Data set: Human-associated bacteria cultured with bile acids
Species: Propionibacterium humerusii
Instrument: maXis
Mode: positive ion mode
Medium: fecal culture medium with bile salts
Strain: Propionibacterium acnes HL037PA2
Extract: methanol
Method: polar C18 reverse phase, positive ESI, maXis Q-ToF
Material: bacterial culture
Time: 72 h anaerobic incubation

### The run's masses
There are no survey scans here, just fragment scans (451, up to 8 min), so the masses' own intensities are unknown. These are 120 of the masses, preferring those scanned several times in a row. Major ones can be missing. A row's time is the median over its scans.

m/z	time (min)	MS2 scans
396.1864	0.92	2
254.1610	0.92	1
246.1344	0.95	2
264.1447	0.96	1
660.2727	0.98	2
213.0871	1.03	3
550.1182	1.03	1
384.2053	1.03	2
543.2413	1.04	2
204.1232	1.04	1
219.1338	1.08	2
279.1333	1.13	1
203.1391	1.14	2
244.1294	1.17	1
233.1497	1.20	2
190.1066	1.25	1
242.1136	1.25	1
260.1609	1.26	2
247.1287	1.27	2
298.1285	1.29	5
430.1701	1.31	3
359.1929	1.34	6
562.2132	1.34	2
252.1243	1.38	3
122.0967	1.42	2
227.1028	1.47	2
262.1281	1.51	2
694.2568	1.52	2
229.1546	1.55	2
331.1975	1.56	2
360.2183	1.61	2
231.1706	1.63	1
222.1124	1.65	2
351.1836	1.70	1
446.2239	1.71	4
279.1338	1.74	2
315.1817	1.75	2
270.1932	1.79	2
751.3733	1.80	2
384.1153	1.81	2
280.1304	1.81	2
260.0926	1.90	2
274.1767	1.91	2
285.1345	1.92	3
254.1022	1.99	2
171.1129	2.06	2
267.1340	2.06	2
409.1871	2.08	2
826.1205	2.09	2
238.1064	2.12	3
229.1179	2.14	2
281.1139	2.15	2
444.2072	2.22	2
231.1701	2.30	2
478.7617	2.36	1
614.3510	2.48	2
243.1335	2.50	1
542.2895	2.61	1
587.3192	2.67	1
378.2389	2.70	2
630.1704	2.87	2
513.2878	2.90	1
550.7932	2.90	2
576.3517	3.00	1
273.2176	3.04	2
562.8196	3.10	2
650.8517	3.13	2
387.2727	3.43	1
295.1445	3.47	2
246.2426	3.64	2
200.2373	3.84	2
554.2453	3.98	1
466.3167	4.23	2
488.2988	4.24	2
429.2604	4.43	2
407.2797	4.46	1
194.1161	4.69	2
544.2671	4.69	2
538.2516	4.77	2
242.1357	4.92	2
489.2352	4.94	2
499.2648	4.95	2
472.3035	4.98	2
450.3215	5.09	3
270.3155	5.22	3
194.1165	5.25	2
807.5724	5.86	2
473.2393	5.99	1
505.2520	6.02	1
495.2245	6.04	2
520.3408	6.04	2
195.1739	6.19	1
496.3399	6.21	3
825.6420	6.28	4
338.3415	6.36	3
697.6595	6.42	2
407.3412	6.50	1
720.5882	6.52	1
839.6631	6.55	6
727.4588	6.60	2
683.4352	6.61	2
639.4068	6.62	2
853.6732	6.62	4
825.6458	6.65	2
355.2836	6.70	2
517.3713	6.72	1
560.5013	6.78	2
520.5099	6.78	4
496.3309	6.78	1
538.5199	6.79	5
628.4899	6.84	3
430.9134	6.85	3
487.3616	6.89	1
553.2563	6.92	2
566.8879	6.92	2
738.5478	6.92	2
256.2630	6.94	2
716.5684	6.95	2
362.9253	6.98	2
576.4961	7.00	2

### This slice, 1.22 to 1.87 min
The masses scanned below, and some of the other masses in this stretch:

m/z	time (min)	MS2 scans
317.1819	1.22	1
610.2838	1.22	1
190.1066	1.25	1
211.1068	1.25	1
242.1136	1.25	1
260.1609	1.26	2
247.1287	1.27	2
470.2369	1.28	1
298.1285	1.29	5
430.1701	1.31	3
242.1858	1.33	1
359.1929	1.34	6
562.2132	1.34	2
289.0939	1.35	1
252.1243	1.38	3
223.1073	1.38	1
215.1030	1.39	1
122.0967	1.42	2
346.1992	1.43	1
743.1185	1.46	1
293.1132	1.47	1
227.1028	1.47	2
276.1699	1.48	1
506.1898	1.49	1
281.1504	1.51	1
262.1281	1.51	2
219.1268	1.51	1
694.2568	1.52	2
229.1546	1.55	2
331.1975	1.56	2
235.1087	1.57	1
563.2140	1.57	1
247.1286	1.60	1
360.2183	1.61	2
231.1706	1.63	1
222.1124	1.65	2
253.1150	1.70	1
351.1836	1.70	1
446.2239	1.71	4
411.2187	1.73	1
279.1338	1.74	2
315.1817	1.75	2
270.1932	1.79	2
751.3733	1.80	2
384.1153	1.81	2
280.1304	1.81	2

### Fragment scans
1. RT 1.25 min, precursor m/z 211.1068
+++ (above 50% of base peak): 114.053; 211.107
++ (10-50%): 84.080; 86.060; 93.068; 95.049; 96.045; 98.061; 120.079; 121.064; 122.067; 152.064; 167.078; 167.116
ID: Tentative composition C10H15N2O3+. A better scan would help confirm this.

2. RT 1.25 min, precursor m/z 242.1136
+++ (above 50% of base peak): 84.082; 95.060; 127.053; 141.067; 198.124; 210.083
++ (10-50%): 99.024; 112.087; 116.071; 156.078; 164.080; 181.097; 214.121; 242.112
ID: Tentative composition C10H16N3O4+.

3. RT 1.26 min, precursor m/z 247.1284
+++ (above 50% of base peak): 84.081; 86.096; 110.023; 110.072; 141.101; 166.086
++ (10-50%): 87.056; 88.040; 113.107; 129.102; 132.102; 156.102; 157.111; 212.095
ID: Tentatively aspartylleucine, CC(C)CC(NC(=O)C(N)CC(=O)O)C(=O)O or a related isomer (C10H18N2O5, [M+H]+).
Assigned peaks: 84.081 C5H10N+ | 86.096 C5H12N+ | 87.056 C3H7N2O+ | 88.040 C3H6NO2+ | 110.023 C5H4NO2+ | 113.107 C6H13N2+ | 129.102 C6H13N2O+ | 132.102 C6H14NO2+ | 141.101 C7H13N2O+ | 156.102 C8H14NO2+ | 166.086 C9H12NO2+

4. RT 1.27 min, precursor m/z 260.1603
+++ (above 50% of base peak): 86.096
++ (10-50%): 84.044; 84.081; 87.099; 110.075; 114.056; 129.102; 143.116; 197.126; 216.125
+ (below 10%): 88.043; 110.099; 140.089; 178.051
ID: Ion C11H22N3O4+, likely [M+H]+ of C11H21N3O4; structure open.
Assigned peaks: 84.044 C4H6NO+ | 84.081 C5H10N+ | 86.096 C5H12N+ | 114.056 C5H8NO2+ | 129.102 C6H13N2O+
Possible structures for C11H21N3O4 [M+H]+ (probability): Gly-Ile-Ala, CCC(C)C(NC(=O)CN)C(=O)NC(C)C(=O)O (0.39) | not listed (0.61)

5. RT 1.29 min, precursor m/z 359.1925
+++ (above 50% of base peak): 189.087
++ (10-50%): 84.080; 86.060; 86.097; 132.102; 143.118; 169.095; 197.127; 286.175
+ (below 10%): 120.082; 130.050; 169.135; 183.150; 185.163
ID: Tentative composition C15H27N4O6+.
Assigned peaks: 84.080 C5H10N+ | 86.060 C4H8NO+ | 86.097 C5H12N+ | 120.082 C8H10N+ | 130.050 C5H8NO3+ | 132.102 C6H14NO2+ | 143.118 C7H15N2O+ | 189.087 C7H13N2O4+ | 197.127 C10H17N2O2+ | 286.175 C13H24N3O4+
Possible structures for C15H26N4O6 [M+H]+ (probability): CCC(C)C(NC(=O)CNC(=O)CNC(=O)C(C)NC(C)=O)C(=O)O (in silico) (0.11) | not listed (0.89)

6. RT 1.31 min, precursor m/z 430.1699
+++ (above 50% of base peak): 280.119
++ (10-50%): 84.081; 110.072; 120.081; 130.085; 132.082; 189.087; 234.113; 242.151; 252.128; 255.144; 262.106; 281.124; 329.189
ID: Ion C19H28NO10+, likely [M+H]+ of C19H27NO10; structure open. A better scan would help confirm this.
Assigned peaks: 84.081 C5H10N+ | 120.081 C8H10N+ | 234.113 C13H16NO3+ | 255.144 C10H23O7+ | 262.106 C14H16NO4+ | 280.119 C14H18NO5+

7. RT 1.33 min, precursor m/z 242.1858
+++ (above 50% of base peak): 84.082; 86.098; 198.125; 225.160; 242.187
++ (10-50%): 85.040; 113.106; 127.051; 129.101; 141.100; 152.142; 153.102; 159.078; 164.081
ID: Tentative composition C12H24N3O2+.

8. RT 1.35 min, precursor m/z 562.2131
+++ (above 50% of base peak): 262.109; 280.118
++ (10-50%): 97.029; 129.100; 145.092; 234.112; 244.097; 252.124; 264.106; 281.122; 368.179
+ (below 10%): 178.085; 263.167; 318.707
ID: Tentative composition C24H36NO14+. A better scan would help confirm this.
Assigned peaks: 97.029 C5H5O2+ | 178.085 C10H12NO2+ | 234.112 C13H16NO3+ | 244.097 C14H14NO3+ | 252.124 C13H18NO4+ | 264.106 C10H18NO7+ | 280.118 C14H18NO5+

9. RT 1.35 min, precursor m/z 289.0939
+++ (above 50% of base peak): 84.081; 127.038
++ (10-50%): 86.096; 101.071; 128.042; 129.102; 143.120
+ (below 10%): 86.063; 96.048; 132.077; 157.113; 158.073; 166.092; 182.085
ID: Tentative formulas, best first: C13H13N4O4+, score 0.13. Fragments with one fitting formula: 101.071 C4H9N2O+, 86.096 C5H12N+, 84.081 C5H10N+.

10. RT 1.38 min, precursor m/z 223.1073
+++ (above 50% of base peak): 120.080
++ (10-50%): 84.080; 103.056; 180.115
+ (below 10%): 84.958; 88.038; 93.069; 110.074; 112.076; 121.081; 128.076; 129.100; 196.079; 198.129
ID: Ion C11H15N2O3+, likely [M+H]+ of C11H14N2O3; structure open.
Assigned peaks: 84.080 C5H10N+ | 93.069 C7H9+ | 112.076 C6H10NO+ | 120.080 C8H10N+

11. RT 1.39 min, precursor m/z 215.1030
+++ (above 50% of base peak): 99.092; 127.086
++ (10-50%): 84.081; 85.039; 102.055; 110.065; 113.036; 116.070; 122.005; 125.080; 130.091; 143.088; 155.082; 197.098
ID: Ion C9H15N2O4+, likely [M+H]+ of C9H14N2O4; structure open.
Assigned peaks: 84.081 C5H10N+ | 85.039 C3H5N2O+ | 99.092 C5H11N2+ | 102.055 C4H8NO2+ | 116.070 C5H10NO2+ | 127.086 C6H11N2O+ | 155.082 C7H11N2O2+

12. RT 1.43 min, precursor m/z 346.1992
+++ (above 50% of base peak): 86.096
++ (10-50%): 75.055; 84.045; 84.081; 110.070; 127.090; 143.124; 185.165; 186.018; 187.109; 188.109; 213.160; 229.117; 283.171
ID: Tentative composition C20H28NO4+. A better scan would help confirm this. Some main peaks are unassigned, so the spectrum may be mixed.

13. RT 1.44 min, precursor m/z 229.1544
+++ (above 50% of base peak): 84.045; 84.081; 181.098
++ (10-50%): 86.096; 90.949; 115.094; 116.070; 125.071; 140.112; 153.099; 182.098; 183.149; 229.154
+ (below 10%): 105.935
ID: Tentative composition C11H21N2O3+.
Assigned peaks: 84.045 C4H6NO+ | 84.081 C5H10N+ | 86.096 C5H12N+ | 116.070 C5H10NO2+ | 125.071 C6H9N2O+ | 181.098 C9H13N2O2+ | 183.149 C10H19N2O+ | 229.154 precursor

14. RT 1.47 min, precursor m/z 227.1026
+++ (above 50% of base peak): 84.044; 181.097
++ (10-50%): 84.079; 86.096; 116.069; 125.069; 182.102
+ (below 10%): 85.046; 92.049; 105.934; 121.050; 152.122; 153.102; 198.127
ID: Ion C10H15N2O4+, likely [M+H]+ of C10H14N2O4; structure open. Class: Carboxylic acids and derivatives.
Assigned peaks: 84.044 C4H6NO+ | 86.096 C5H12N+ | 92.049 C6H6N+ | 153.102 C8H13N2O+ | 181.097 C9H13N2O2+

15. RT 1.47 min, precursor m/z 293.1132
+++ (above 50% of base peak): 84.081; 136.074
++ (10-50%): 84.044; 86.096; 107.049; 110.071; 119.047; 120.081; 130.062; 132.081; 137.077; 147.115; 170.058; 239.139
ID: Tentative composition C14H17N2O5+. A better scan would help confirm this.

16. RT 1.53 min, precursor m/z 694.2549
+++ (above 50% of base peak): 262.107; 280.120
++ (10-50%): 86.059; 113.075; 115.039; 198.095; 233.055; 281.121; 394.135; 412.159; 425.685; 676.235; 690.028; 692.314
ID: Tentative composition C29H44NO18+. A better scan would help confirm this.

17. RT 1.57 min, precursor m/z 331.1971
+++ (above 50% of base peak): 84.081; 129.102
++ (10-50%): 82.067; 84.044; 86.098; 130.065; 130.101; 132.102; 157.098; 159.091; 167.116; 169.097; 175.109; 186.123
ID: Tentative composition C14H27N4O5+. A better scan would help confirm this.
Assigned peaks: 84.044 C4H6NO+ | 84.081 C5H10N+ | 129.102 C6H13N2O+ | 130.065 C9H8N+ | 132.102 C6H14NO2+ | 157.098 C7H13N2O2+ | 159.091 C10H11N2+ | 169.097 C8H13N2O2+ | 186.123 C8H16N3O2+
Possible structures for C14H26N4O5 [M+H]+ (probability): Leu-Gln-Ala, CC(C)CC(N)C(=O)NC(CCC(N)=O)C(=O)NC(C)C(=O)O (0.11) | Ile-Gln-Ala, CCC(C)C(N)C(=O)NC(CCC(N)=O)C(=O)NC(C)C(=O)O (0.05) | Ala-Gln-Ile, CCC(C)C(NC(=O)C(CCC(N)=O)NC(=O)C(C)N)C(=O)O (0.03) | not listed (0.81)

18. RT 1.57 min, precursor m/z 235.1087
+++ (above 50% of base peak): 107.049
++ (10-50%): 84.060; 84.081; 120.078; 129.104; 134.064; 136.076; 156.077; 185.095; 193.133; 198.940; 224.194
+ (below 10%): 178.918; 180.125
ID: Tentative composition C12H15N2O3+.
Assigned peaks: 84.081 C5H10N+ | 107.049 C7H7O+ | 136.076 C8H10NO+

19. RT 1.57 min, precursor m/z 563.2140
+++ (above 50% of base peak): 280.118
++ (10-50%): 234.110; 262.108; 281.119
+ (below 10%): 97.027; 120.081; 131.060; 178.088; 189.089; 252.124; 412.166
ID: Fragments with one fitting formula: 131.060 C8H7N2+, 120.081 C8H10N+.

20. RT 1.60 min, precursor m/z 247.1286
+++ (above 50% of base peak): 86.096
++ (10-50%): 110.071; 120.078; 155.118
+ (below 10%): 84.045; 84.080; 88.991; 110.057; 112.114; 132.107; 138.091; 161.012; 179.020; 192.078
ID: Ion C10H19N2O5+, likely [M+H]+ of C10H18N2O5; structure open. Class: Carboxylic acids and derivatives.
Assigned peaks: 84.045 C4H6NO+ | 84.080 C5H10N+ | 86.096 C5H12N+ | 138.091 C8H12NO+ | 155.118 C8H15N2O+
Possible structures for C10H18N2O5 [M+H]+ (probability): Ile-Asp, CCC(C)C(N)C(=O)NC(CC(=O)O)C(=O)O (0.04) | aspartylleucine, CC(C)CC(NC(=O)C(N)CC(=O)O)C(=O)O (0.04) | Leu-Asp, CC(C)CC(N)C(=O)NC(CC(=O)O)C(=O)O (0.03) | not listed (0.89)

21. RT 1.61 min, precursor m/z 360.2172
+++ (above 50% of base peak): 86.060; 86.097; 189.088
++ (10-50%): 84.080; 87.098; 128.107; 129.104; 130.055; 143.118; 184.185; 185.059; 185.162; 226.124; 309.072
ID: Tentative composition C21H30NO4+. Some main peaks are unassigned, so the spectrum may be mixed.

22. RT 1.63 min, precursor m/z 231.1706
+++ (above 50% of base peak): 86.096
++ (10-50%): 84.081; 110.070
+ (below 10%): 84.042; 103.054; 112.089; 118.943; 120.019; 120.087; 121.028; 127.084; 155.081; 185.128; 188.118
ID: Ion C11H23N2O3+, likely [M+H]+ of C11H22N2O3; structure open.
Assigned peaks: 84.081 C5H10N+ | 86.096 C5H12N+ | 103.054 C8H7+ | 121.028 C7H5O2+ | 185.128 C9H17N2O2+

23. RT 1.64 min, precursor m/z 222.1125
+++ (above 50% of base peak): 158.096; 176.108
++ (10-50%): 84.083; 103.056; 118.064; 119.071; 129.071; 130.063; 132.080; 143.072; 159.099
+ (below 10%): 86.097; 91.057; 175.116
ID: Ion C12H16NO3+, likely [M+H]+ of C12H15NO3; structure open.

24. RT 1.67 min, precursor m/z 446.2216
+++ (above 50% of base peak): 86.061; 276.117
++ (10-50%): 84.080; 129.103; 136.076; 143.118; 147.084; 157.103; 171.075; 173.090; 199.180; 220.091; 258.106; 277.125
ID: Tentative formulas, best first: C22H32N5O3S+, score 0.08. Fragments with one fitting formula: 171.075 C7H11N2O3+, 143.118 C7H15N2O+, 136.076 C8H10NO+, 129.103 C6H13N2O+, 86.061 C4H8NO+, 84.080 C5H10N+.

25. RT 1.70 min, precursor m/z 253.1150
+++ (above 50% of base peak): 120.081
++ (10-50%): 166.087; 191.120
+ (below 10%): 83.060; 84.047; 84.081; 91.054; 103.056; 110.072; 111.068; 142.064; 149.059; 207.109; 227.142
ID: Fragments with one fitting formula: 84.081 C5H10N+, 83.060 C4H7N2+.

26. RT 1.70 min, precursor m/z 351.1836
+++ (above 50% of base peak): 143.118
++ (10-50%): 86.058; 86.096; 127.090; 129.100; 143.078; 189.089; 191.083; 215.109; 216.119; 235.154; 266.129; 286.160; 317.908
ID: Tentative composition C19H28ClN2O2+. A better scan would help confirm this. Some main peaks are unassigned, so the spectrum may be mixed.

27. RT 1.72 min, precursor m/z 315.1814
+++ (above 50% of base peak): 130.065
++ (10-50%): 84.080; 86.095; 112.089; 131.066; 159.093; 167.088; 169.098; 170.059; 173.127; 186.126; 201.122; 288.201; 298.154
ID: Ion C17H23N4O2+, likely [M+H]+ of C17H22N4O2; structure open.
Assigned peaks: 84.080 C5H10N+ | 130.065 C9H8N+ | 169.098 C8H13N2O2+ | 170.059 C11H8NO+ | 186.126 C13H16N+ | 298.154 C17H20N3O2+

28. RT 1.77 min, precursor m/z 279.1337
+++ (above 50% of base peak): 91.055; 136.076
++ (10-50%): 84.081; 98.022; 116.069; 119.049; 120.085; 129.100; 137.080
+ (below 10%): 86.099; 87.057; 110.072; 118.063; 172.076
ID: Ion C14H19N2O4+, likely [M+H]+ of C14H18N2O4; structure open.
Assigned peaks: 84.081 C5H10N+ | 91.055 C7H7+ | 119.049 C8H7O+ | 136.076 C8H10NO+ | 172.076 C11H10NO+

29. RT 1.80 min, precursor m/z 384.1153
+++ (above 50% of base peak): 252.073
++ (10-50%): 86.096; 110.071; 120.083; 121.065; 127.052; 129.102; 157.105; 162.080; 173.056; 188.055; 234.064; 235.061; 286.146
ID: Tentatively S-N6-succinyladenosine, O=C(O)CC(Nc1ncnc2c1ncn2C1OC(CO)C(O)C1O)C(=O)O (C14H17N5O8, [M+H]+).

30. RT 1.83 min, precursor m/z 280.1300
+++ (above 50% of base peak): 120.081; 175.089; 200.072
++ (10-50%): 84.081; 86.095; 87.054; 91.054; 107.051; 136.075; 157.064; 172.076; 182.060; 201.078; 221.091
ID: Tentative composition C13H18N3O4+.

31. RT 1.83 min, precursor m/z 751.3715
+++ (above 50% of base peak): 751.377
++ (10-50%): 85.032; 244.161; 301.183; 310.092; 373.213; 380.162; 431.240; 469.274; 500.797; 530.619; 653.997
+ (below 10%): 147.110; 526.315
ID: Unknown.

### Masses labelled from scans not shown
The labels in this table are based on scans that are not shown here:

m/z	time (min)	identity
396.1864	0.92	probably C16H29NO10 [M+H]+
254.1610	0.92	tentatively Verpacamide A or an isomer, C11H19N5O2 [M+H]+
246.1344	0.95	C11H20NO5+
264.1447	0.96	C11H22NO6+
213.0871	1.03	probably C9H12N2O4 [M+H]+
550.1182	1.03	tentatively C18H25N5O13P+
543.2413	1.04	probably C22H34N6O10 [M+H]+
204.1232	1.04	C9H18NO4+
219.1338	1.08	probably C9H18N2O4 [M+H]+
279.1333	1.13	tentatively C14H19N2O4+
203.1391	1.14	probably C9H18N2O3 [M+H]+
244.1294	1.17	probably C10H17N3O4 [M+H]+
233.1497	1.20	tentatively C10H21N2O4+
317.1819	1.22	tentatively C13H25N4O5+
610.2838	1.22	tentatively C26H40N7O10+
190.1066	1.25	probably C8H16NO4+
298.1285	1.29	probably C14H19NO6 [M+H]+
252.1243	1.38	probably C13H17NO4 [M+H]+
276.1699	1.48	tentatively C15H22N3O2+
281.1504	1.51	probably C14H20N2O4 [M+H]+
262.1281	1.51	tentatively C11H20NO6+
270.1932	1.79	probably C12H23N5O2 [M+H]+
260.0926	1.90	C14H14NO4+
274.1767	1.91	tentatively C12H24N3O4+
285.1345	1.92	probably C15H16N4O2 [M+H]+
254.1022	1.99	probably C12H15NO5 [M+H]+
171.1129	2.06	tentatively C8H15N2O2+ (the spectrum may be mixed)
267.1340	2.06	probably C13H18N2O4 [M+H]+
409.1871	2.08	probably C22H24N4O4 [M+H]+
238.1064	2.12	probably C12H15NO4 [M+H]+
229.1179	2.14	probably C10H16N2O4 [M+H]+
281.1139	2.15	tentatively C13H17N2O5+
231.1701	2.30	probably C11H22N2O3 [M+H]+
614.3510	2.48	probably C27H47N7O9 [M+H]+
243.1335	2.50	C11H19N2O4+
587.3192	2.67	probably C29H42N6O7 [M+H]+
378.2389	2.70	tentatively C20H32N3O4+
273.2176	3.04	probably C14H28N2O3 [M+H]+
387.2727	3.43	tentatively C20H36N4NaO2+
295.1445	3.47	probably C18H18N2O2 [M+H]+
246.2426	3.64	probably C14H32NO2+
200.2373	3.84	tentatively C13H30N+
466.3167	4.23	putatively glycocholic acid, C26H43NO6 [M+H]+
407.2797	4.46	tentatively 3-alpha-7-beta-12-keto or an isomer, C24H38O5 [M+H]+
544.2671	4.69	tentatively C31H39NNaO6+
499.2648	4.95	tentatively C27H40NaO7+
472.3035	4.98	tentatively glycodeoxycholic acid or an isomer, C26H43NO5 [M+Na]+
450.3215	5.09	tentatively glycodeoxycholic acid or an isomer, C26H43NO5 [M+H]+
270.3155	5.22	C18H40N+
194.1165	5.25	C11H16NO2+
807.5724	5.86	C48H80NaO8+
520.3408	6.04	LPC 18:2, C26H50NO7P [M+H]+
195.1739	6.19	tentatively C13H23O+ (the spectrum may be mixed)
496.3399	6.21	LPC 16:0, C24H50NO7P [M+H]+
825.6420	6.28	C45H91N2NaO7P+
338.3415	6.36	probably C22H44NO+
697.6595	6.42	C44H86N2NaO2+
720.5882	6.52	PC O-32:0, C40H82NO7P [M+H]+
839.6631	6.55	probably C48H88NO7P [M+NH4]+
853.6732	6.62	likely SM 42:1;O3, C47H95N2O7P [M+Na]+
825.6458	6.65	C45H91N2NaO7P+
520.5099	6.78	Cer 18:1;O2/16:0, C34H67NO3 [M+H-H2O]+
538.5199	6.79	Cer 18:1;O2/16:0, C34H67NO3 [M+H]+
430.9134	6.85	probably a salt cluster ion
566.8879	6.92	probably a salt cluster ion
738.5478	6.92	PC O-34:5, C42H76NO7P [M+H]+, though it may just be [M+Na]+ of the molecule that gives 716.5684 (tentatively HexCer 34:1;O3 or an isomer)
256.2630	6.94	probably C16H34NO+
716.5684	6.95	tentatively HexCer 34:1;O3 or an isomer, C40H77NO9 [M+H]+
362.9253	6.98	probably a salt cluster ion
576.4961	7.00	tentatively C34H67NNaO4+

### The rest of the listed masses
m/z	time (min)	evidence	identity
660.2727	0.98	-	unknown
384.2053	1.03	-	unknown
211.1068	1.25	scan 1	tentatively C10H15N2O3+
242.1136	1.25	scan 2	tentatively C10H16N3O4+
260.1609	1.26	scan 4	probably C11H21N3O4 [M+H]+
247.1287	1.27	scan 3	tentatively aspartylleucine or an isomer, C10H18N2O5 [M+H]+
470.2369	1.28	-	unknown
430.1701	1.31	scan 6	probably C19H27NO10 [M+H]+
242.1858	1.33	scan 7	tentatively C12H24N3O2+
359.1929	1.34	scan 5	tentatively C15H27N4O6+
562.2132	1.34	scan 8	tentatively C24H36NO14+
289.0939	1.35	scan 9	unknown
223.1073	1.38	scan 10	probably C11H14N2O3 [M+H]+
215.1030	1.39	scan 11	probably C9H14N2O4 [M+H]+
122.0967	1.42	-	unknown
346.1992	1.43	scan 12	tentatively C20H28NO4+ (the spectrum may be mixed)
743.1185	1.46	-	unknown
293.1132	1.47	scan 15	tentatively C14H17N2O5+
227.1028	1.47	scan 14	probably C10H14N2O4 [M+H]+
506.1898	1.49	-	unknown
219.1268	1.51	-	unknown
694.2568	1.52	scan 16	tentatively C29H44NO18+
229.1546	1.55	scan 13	tentatively C11H21N2O3+
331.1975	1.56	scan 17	tentatively C14H27N4O5+
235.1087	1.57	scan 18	tentatively C12H15N2O3+
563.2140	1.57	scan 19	unknown
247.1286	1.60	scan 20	probably C10H18N2O5 [M+H]+
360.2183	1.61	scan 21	tentatively C21H30NO4+ (the spectrum may be mixed)
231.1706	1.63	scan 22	probably C11H22N2O3 [M+H]+
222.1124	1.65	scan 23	probably C12H15NO3 [M+H]+
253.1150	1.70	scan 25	unknown
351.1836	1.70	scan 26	tentatively C19H28ClN2O2+ (the spectrum may be mixed)
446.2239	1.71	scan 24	unknown
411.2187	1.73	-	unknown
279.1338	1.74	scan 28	probably C14H18N2O4 [M+H]+
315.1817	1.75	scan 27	probably C17H22N4O2 [M+H]+
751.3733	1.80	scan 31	unknown
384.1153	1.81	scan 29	tentatively S-N6-succinyladenosine, C14H17N5O8 [M+H]+
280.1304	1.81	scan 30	tentatively C13H18N3O4+
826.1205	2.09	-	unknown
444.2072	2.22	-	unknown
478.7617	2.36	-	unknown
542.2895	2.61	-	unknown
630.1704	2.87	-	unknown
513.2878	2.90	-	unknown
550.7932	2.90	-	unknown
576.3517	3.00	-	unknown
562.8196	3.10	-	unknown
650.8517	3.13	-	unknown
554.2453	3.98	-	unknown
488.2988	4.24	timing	probably [M+Na]+ of the molecule that gives 466.3167 (putatively glycocholic acid)
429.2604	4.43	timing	probably [M+Na]+ of the molecule that gives 407.2797 (tentatively 3-alpha-7-beta-12-keto or an isomer)
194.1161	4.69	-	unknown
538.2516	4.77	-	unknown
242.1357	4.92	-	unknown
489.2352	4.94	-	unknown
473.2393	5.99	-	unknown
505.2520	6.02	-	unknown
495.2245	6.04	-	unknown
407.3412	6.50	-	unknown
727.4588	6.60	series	likely an ethoxylated polymer, one of a series with steps of C2H4O
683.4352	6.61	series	likely an ethoxylated polymer, one of a series with steps of C2H4O
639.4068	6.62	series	likely an ethoxylated polymer, one of a series with steps of C2H4O
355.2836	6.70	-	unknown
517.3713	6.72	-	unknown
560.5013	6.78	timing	probably [M+Na]+ of the molecule that gives 538.5199 (Cer 18:1;O2/16:0)
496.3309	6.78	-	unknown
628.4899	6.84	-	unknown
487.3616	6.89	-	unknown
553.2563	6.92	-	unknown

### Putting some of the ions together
- At 4.23 min, 2 masses probably come from one molecule, putatively glycocholic acid (C26H43NO6): 466.3167 [M+H]+ and 488.2988 [M+Na]+.
- At 4.46 min, 2 masses probably come from one molecule, tentatively 3-alpha-7-beta-12-keto or an isomer (C24H38O5): 407.2797 [M+H]+ and 429.2604 [M+Na]+.
- At 6.79 min, 2 masses probably come from one molecule, Cer 18:1;O2/16:0 (C34H67NO3): 538.5199 [M+H]+ and 560.5013 [M+Na]+.